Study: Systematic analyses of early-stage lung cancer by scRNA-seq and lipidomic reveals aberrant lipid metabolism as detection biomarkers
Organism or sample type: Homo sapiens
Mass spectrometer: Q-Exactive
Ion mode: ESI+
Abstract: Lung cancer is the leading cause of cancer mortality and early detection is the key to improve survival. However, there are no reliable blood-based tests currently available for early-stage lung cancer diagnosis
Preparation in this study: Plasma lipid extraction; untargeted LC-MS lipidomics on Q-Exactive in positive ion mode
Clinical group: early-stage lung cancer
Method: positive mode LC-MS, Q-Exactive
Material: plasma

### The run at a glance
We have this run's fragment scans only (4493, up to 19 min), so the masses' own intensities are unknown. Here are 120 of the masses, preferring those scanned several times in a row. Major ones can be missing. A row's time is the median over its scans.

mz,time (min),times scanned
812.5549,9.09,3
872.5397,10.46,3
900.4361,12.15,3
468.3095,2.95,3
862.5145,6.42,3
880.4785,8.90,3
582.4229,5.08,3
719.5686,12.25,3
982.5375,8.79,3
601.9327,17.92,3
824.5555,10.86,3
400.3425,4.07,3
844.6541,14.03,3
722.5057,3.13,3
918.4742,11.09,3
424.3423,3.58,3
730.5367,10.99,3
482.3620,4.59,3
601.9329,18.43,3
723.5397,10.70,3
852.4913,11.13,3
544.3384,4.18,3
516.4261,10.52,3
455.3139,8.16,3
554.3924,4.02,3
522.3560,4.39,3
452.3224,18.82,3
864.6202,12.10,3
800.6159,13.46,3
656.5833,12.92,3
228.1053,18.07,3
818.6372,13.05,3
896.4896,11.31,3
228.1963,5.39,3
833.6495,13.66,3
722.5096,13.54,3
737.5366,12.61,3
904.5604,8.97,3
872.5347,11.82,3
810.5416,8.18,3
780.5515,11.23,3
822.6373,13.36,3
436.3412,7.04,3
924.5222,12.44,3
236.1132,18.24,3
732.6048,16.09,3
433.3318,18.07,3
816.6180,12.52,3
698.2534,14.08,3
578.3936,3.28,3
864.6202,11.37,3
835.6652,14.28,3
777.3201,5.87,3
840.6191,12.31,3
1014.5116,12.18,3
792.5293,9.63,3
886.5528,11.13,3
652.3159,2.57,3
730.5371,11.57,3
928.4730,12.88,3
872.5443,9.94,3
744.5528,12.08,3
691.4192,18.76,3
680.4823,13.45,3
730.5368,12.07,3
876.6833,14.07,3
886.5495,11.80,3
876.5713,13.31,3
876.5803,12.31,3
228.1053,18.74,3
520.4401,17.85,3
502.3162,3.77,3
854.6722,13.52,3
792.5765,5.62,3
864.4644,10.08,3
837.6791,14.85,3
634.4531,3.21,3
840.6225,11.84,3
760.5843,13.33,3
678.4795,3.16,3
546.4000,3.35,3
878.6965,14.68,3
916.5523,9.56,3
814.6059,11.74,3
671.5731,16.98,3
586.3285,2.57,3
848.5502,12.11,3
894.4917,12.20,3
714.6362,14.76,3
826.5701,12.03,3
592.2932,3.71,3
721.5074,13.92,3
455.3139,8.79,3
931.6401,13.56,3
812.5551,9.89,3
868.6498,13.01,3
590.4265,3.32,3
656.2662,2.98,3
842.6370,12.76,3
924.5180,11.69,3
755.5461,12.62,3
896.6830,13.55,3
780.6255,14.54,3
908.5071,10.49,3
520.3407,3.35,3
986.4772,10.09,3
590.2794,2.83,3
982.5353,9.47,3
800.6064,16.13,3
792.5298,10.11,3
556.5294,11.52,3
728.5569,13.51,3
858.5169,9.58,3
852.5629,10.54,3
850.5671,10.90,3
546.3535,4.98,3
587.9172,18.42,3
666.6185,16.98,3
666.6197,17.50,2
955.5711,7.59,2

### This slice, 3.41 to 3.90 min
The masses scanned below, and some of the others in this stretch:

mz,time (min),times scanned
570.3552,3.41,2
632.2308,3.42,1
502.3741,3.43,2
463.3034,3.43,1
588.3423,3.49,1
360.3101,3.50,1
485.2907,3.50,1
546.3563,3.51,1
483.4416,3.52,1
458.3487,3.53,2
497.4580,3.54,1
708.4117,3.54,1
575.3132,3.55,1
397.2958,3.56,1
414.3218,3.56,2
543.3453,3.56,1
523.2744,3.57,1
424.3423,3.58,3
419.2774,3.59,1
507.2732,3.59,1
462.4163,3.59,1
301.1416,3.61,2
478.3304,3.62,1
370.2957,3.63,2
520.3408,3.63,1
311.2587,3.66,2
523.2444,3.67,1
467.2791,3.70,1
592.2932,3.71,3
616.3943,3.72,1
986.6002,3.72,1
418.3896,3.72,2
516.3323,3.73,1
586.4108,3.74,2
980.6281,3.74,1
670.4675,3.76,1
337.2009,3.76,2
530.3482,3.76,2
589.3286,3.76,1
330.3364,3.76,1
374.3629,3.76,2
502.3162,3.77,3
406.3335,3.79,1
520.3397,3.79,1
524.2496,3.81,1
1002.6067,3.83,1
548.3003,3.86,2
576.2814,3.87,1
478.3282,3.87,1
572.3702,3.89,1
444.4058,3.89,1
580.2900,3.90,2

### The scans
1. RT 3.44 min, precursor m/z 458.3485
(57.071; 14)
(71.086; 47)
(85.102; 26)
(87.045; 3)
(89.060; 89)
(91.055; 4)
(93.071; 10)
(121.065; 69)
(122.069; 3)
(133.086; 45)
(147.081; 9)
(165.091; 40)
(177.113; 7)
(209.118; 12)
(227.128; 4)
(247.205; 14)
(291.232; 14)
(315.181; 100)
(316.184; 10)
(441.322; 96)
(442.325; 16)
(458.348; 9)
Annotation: [M+NH4]+ of C25H44O6; a weak lead is CCCCCCC(C)(C)c1ccc(OCCOCCOCCOCCOCCO)cc1 or something close to it. Likely class: Benzene and substituted derivatives.
Peak formulas, by exact mass:
m/z 458.348 precursor
m/z 441.322 C25H45O6+ (loss of NH3)
m/z 315.181 C16H27O6+
m/z 247.205 C17H27O+
m/z 227.128 C12H19O4+
m/z 209.118 C12H17O3+
m/z 165.091 C10H13O2+
m/z 147.081 C10H11O+
m/z 121.065 C8H9O+
m/z 93.071 C7H9+
m/z 91.055 C7H7+
m/z 85.102 C6H13+
m/z 71.086 C5H11+
m/z 57.071 C4H9+
Candidates for C25H44O6 [M+NH4]+, with the chance of each:
CCCCCCC(C)(C)c1ccc(OCCOCCOCCOCCOCCO)cc1 (0.40)
CCCCCCCCCc1ccc(OCCOCCOCCOCCOCCO)cc1 (0.12)
CCC(C)CCC(CC)c1ccc(OCCOCCOCCOCCOCCO)cc1 (0.03)
none of these (0.45)

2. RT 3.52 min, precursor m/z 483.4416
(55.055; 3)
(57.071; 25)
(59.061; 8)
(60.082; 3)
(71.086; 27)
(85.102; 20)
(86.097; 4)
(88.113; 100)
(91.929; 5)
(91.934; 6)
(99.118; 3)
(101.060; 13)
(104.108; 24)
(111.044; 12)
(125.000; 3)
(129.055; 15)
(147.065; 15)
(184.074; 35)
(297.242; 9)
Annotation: Small ions: 104.108 C5H14NO+, 88.113 C5H14N+, 85.102 C6H13+, 71.086 C5H11+, 59.061 C2H7N2+, 57.071 C4H9+. No formula scored well. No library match.

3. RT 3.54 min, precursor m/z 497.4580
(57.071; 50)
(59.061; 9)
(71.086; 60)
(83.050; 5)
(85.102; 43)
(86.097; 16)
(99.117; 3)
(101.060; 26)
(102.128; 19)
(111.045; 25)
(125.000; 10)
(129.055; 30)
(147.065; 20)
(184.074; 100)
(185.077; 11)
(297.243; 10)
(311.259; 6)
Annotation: Small ions: 102.128 C6H16N+, 86.097 C5H12N+, 85.102 C6H13+, 71.086 C5H11+, 59.061 C2H7N2+, 57.071 C4H9+. No formula scored well. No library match.

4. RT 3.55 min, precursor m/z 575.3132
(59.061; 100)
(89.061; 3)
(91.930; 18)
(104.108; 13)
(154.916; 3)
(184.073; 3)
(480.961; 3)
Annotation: Best ion formula, uncertain: C30H49NaO7P+. This ion alone may not settle the call. Some main peaks are unassigned, so the spectrum may be mixed.

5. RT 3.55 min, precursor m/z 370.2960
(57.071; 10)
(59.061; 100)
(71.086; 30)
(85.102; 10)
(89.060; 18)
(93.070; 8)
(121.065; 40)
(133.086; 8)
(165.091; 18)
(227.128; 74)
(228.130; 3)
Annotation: Likely formula C21H36O4 ([M+NH4]+, ion C21H40NO4+).
Peak formulas, by exact mass:
m/z 227.128 C12H19O4+
m/z 165.091 C10H13O2+
m/z 121.065 C8H9O+
m/z 93.070 C7H9+
m/z 85.102 C6H13+
m/z 71.086 C5H11+
m/z 57.071 C4H9+
Candidates for C21H36O4 [M+NH4]+, with the chance of each:
CCCCCCC(C)(C)c1ccc(OCCOCCOCCO)cc1 (0.23)
CCCCCC(C)(CC)c1ccc(OCCOCCOCCO)cc1 (0.04)
none of these (0.73)

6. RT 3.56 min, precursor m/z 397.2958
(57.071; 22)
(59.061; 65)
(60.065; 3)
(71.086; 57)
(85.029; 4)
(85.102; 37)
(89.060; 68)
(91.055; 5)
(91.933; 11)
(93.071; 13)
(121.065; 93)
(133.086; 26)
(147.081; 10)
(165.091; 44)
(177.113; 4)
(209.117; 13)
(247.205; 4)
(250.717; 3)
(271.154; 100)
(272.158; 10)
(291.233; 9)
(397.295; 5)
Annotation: Likely formula C23H40O5 ([M+H]+, ion C23H41O5+). Likely class: Phenol ethers.
Peak formulas, by exact mass:
m/z 397.295 precursor
m/z 291.233 C19H31O2+
m/z 271.154 C14H23O5+
m/z 209.117 C12H17O3+
m/z 165.091 C10H13O2+
m/z 147.081 C10H11O+
m/z 121.065 C8H9O+
m/z 93.071 C7H9+
m/z 91.055 C7H7+
m/z 85.102 C6H13+
m/z 71.086 C5H11+
m/z 57.071 C4H9+
Candidates for C23H40O5 [M+H]+, with the chance of each:
CCCCCCC(C)(C)c1ccc(OCCOCCOCCOCCO)cc1 (0.08)
nonoxynol 4, CCCCCCCCCc1ccc(OCCOCCOCCOCCO)cc1 (0.07)
none of these (0.85)

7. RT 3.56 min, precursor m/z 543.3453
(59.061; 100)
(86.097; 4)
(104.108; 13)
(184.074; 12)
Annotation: Best ion formula, uncertain: C31H47N2O6+. This ion alone may not settle the call.
Peak formulas, by exact mass:
m/z 104.108 C5H14NO+
m/z 59.061 C2H7N2+

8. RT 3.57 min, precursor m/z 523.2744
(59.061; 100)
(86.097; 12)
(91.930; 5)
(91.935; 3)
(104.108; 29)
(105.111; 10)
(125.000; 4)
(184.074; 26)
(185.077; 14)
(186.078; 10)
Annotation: Small ions: 104.108 C5H14NO+, 86.097 C5H12N+, 59.061 C2H7N2+. No formula scored well. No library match.

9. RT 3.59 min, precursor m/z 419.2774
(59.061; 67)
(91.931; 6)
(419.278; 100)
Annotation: Comes out with scan 6, and together they fit one molecule, C23H40O5, as [M+H]+ there and [M+Na]+ here. That would make the ion C23H40NaO5+.

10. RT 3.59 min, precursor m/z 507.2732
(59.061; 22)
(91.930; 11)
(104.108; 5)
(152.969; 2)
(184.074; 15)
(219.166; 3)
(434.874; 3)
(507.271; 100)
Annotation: Small ions: 104.108 C5H14NO+, 59.061 C2H7N2+. No formula scored well. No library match.

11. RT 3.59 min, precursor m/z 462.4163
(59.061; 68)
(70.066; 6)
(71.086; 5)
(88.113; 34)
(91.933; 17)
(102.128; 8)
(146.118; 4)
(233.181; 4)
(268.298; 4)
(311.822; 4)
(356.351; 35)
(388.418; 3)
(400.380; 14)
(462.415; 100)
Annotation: Best ion formula, uncertain: C26H56NO5+.
Peak formulas, by exact mass:
m/z 462.415 precursor
m/z 400.380 C24H50NO3+ (loss of C2H6O2)
m/z 356.351 C22H46NO2+
m/z 146.118 C7H16NO2+
m/z 102.128 C6H16N+
m/z 88.113 C5H14N+
m/z 71.086 C5H11+
m/z 70.066 C4H8N+
Candidates for C26H55NO5 [M+H]+, with the chance of each:
CCCCCCCCCCCCCCCCN(CCOCCO)CCOCCOCCO (in silico) (0.22)
none of these (0.78)

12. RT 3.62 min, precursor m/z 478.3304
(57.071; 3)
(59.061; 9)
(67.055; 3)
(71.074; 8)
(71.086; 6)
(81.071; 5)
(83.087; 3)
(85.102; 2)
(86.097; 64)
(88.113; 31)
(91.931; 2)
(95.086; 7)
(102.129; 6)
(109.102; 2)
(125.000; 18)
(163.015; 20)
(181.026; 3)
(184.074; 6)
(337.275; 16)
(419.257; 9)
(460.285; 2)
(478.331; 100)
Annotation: Probably LPC 16:0, C24H50NO7P, as [M+H-H2O]+.
Peak formulas, by exact mass:
m/z 478.331 precursor
m/z 419.257 C21H40O6P+ (loss of C3H9N)
m/z 337.275 C21H37O3+
m/z 184.074 C5H15NO4P+
m/z 181.026 C5H10O5P+
m/z 163.015 C5H8O4P+
m/z 125.000 C2H6O4P+
m/z 102.129 C6H16N+
m/z 95.086 C7H11+
m/z 88.113 C5H14N+
m/z 86.097 C5H12N+
m/z 83.087 C6H11+
m/z 81.071 C6H9+
m/z 71.086 C5H11+
m/z 57.071 C4H9+

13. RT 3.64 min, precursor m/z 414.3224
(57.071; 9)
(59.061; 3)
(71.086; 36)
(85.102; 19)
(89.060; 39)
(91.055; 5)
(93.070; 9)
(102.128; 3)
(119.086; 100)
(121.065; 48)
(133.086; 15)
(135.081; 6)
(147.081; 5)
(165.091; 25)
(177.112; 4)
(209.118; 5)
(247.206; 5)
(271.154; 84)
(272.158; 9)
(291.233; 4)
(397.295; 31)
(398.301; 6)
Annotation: Elutes with scan 6, and together they fit one molecule, C23H40O5, as [M+H]+ there and [M+NH4]+ here. [M+NH4]+ of C23H40O5; a weak lead is nonoxynol 4, CCCCCCCCCc1ccc(OCCOCCOCCOCCO)cc1 or something close to it.
Peak formulas, by exact mass:
m/z 397.295 C23H41O5+ (loss of NH3)
m/z 271.154 C14H23O5+
m/z 209.118 C12H17O3+
m/z 165.091 C10H13O2+
m/z 147.081 C10H11O+
m/z 135.081 C9H11O+
m/z 121.065 C8H9O+
m/z 119.086 C9H11+
m/z 93.070 C7H9+
m/z 91.055 C7H7+
m/z 85.102 C6H13+
m/z 71.086 C5H11+
m/z 57.071 C4H9+

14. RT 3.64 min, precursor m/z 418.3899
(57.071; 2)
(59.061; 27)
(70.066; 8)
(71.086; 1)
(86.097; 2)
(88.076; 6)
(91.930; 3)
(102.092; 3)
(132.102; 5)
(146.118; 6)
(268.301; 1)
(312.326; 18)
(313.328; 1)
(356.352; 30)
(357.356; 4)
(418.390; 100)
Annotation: [M+H]+ of C24H51NO4; probably CCCCCCCCCCCCCCCCN(CCOCCO)CCOCCO or a near isomer. Likely class: Organonitrogen compounds.
Peak formulas, by exact mass:
m/z 418.390 precursor
m/z 356.352 C22H46NO2+ (loss of C2H6O2)
m/z 312.326 C20H42NO+
m/z 146.118 C7H16NO2+
m/z 132.102 C6H14NO2+
m/z 102.092 C5H12NO+
m/z 88.076 C4H10NO+
m/z 86.097 C5H12N+
m/z 71.086 C5H11+
m/z 70.066 C4H8N+
m/z 57.071 C4H9+

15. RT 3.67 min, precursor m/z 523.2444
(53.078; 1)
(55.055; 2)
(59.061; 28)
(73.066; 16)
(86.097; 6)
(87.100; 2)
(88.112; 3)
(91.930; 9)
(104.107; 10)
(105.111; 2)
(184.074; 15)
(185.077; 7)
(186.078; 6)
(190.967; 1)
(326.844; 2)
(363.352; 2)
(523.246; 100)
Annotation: Small ions: 104.107 C5H14NO+, 88.112 C5H14N+, 86.097 C5H12N+, 59.061 C2H7N2+, 55.055 C4H7+. No formula scored well. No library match.

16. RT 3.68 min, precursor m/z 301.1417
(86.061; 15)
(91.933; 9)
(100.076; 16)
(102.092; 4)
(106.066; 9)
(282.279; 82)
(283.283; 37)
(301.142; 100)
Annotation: Small ions: 106.066 C7H8N+, 86.061 C4H8NO+. No formula scored well. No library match.

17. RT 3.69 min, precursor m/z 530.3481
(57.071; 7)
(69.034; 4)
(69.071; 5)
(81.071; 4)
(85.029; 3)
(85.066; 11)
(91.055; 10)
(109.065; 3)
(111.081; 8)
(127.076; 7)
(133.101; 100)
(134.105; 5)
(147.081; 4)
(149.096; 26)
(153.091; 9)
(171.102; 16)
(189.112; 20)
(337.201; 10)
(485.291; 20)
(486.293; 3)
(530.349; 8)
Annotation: Likely formula C31H44O6 ([M+NH4]+, ion C31H48NO6+).
Peak formulas, by exact mass:
m/z 530.349 precursor
m/z 485.291 C29H41O6+ (loss of C2H7N)
m/z 337.201 C19H29O5+
m/z 189.112 C9H17O4+
m/z 171.102 C9H15O3+
m/z 153.091 C9H13O2+
m/z 149.096 C10H13O+
m/z 133.101 C10H13+
m/z 127.076 C7H11O2+
m/z 111.081 C7H11O+
m/z 91.055 C7H7+
m/z 85.066 C5H9O+
m/z 69.071 C5H9+
m/z 57.071 C4H9+

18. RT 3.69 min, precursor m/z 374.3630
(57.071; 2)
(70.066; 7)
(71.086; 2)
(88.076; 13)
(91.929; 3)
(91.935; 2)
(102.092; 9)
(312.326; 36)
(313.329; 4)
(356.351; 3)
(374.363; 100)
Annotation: [M+H]+ of C22H47NO3; a weak lead is 2-[hexadecyl-[2-(2-hydroxyethoxy)ethyl]amino]ethanol, CCCCCCCCCCCCCCCCN(CCO)CCOCCO or something close to it.
Peak formulas, by exact mass:
m/z 374.363 precursor
m/z 356.351 C22H46NO2+ (loss of H2O)
m/z 312.326 C20H42NO+ (loss of C2H6O2)
m/z 102.092 C5H12NO+
m/z 88.076 C4H10NO+
m/z 71.086 C5H11+
m/z 70.066 C4H8N+
m/z 57.071 C4H9+

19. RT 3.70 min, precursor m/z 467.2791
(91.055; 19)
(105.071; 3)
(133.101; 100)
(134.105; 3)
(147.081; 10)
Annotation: Best ion formula, uncertain: C29H39O5+.
Peak formulas, by exact mass:
m/z 147.081 C10H11O+
m/z 133.101 C10H13+
m/z 91.055 C7H7+
Candidates for C29H40O6 [M+H-H2O]+, with the chance of each:
CCCc1ccc(C2OC(C(O)CO)C3OC(c4ccc(CCC)cc4)OC(CCC)C3O2)cc1 (0.23)
none of these (0.77)

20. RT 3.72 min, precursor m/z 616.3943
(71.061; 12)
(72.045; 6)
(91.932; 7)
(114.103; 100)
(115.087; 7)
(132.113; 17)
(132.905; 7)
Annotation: Small ions: 132.113 C5H14N3O+, 115.087 C5H11N2O+, 72.045 C3H6NO+, 71.061 C3H7N2+. No formula scored well. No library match.

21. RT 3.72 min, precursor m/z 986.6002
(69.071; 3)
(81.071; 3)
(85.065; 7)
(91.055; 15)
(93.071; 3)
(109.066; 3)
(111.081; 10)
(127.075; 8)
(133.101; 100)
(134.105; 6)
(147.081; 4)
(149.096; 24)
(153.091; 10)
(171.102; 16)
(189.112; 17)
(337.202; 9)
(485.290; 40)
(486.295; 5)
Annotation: [2M+NH4]+ of C29H40O6, probably CCCc1ccc(C2OC(C(O)CO)C3OC(c4ccc(CCC)cc4)OC(CCC)C3O2)cc1. Likely class: Benzene and substituted derivatives. This ion alone may not settle the call.
Peak formulas, by exact mass:
m/z 337.202 C19H29O5+
m/z 189.112 C9H17O4+
m/z 171.102 C9H15O3+
m/z 153.091 C9H13O2+
m/z 149.096 C10H13O+
m/z 133.101 C10H13+
m/z 127.075 C7H11O2+
m/z 111.081 C7H11O+
m/z 91.055 C7H7+ benzyl/tropylium
m/z 85.065 C5H9O+

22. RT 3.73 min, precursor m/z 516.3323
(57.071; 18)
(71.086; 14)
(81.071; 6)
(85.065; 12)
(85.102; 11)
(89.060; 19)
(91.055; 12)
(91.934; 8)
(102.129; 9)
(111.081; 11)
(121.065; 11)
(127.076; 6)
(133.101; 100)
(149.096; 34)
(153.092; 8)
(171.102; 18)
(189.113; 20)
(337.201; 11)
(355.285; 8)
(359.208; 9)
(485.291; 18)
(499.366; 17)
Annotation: Best ion formula, uncertain: C30H46NO6+.
Peak formulas, by exact mass:
m/z 485.291 C29H41O6+ (loss of CH5N)
m/z 355.285 C21H39O4+
m/z 337.201 C19H29O5+
m/z 189.113 C9H17O4+
m/z 171.102 C9H15O3+
m/z 153.092 C9H13O2+
m/z 149.096 C10H13O+
m/z 133.101 C10H13+
m/z 127.076 C7H11O2+
m/z 121.065 C8H9O+
m/z 111.081 C7H11O+
m/z 91.055 C7H7+
m/z 85.102 C6H13+
m/z 85.065 C5H9O+
m/z 81.071 C6H9+
m/z 71.086 C5H11+
m/z 57.071 C4H9+
Candidates for C30H42O6 [M+NH4]+, with the chance of each:
CCCCc1ccc(C2OC(CCC)C3OC(c4ccc(CCC)cc4)OC(C(O)CO)C3O2)cc1 (in silico) (0.07)
CCCCc1ccc(C2OC(C(O)CO)C3OC(c4ccc(CCC)cc4)OC(CCC)C3O2)cc1 (in silico) (0.04)
none of these (0.89)

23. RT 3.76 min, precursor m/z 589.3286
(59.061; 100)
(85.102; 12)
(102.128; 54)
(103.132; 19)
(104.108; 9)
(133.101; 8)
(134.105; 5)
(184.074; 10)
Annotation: Best ion formula, uncertain: C29H45N6O7+. This spectrum alone may not be enough to confirm it.
Peak formulas, by exact mass:
m/z 133.101 C10H13+
m/z 104.108 C5H14NO+
m/z 102.128 C6H16N+
m/z 85.102 C6H13+
m/z 59.061 C2H7N2+

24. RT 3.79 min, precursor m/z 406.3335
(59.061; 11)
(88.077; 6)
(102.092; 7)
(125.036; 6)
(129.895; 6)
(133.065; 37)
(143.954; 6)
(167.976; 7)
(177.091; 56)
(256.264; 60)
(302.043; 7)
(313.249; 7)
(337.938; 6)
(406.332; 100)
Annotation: Best ion formula, uncertain: C25H44NO3+. This ion alone may not settle the call.
Peak formulas, by exact mass:
m/z 406.332 precursor
m/z 256.264 C16H34NO+
m/z 177.091 C11H13O2+
m/z 133.065 C9H9O+
m/z 102.092 C5H12NO+
m/z 88.077 C4H10NO+

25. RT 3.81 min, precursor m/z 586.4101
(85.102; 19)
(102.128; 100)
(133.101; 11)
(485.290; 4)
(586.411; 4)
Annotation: Small ions: 102.128 C6H16N+, 85.102 C6H13+. Candidate ion formulas, none certain: C35H56NO6+, score 0.25. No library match.

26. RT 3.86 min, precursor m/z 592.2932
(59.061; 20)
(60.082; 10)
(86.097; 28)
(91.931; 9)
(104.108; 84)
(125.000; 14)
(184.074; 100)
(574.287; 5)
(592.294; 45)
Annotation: Small ions: 104.108 C5H14NO+, 86.097 C5H12N+, 60.082 C3H10N+, 59.061 C2H7N2+. No formula scored well. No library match.

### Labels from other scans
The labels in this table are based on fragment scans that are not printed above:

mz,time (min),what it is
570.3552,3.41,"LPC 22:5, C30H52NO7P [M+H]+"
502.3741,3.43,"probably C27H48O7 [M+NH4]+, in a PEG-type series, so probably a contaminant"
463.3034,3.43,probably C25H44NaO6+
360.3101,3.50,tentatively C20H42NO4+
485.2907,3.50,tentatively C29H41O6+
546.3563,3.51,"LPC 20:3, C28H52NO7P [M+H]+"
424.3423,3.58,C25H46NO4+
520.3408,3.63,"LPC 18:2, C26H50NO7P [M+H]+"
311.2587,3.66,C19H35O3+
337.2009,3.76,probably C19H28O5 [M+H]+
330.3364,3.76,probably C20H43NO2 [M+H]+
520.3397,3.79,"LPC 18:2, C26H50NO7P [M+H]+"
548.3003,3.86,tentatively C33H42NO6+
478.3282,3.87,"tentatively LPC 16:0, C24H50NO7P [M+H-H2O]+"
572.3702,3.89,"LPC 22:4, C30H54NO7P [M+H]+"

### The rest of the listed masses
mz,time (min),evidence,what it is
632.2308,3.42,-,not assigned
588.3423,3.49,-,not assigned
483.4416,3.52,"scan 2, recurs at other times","not assigned (perhaps background, or a peak's tail)"
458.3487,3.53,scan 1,"tentatively CCCCCCC(C)(C)c1ccc(OCCOCCOCCOCCOCCO)cc1 or an isomer, C25H44O6 [M+NH4]+, usually a lab contaminant"
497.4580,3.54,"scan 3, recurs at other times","not assigned (perhaps background, or a peak's tail)"
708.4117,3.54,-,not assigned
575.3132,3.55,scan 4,tentatively C30H49NaO7P+ (the spectrum may be mixed)
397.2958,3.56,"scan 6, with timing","probably [M+H]+ of the molecule that gives 414.3218 (tentatively nonoxynol 4 or an isomer), usually a lab contaminant"
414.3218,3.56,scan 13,"tentatively nonoxynol 4 or an isomer, C23H40O5 [M+NH4]+, usually a lab contaminant"
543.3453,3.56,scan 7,tentatively C31H47N2O6+
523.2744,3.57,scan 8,not assigned
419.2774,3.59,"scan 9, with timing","probably [M+Na]+ of the molecule that gives 414.3218 (tentatively nonoxynol 4 or an isomer), usually a lab contaminant"
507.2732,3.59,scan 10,not assigned
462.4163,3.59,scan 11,tentatively C26H56NO5+
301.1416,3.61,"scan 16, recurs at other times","not assigned (perhaps background, or a peak's tail)"
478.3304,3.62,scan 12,"likely LPC 16:0, C24H50NO7P [M+H-H2O]+"
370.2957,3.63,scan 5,"probably C21H36O4 [M+NH4]+, in a PEG-type series, so probably a contaminant"
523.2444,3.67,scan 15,not assigned
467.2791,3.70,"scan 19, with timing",probably [M+H-H2O]+ of the molecule that gives 986.6002 (C29H40O6)
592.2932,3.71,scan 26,not assigned
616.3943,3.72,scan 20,not assigned
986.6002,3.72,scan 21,"likely CCCc1ccc(C2OC(C(O)CO)C3OC(c4ccc(CCC)cc4)OC(CCC)C3O2)cc1, C29H40O6 [2M+NH4]+"
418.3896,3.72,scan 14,"likely CCCCCCCCCCCCCCCCN(CCOCCO)CCOCCO or an isomer, C24H51NO4 [M+H]+, usually a lab contaminant"
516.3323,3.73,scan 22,tentatively C30H46NO6+
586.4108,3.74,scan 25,not assigned
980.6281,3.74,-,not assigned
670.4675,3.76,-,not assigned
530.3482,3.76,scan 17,probably C31H44O6 [M+NH4]+
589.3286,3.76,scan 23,tentatively C29H45N6O7+
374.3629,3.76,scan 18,"tentatively 2-[hexadecyl-[2-(2-hydroxyethoxy)ethyl]amino]ethanol or an isomer, C22H47NO3 [M+H]+, usually a lab contaminant"
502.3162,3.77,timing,probably [M+NH4]+ of the molecule that gives 986.6002 (C29H40O6)
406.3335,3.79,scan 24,tentatively C25H44NO3+
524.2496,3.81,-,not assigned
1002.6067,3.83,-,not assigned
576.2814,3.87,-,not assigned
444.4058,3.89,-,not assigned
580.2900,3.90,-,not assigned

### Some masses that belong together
- At 3.56 min, 3 masses probably come from one molecule, tentatively nonoxynol 4 or an isomer (C23H40O5), usually a lab contaminant: 414.3218 [M+NH4]+, 397.2958 [M+H]+ and 419.2774 [M+Na]+.
- At 3.72 min, 3 masses probably come from one molecule, likely CCCc1ccc(C2OC(C(O)CO)C3OC(c4ccc(CCC)cc4)OC(CCC)C3O2)cc1 (C29H40O6): 986.6002 [2M+NH4]+, 502.3162 [M+NH4]+ and 467.2791 [M+H-H2O]+.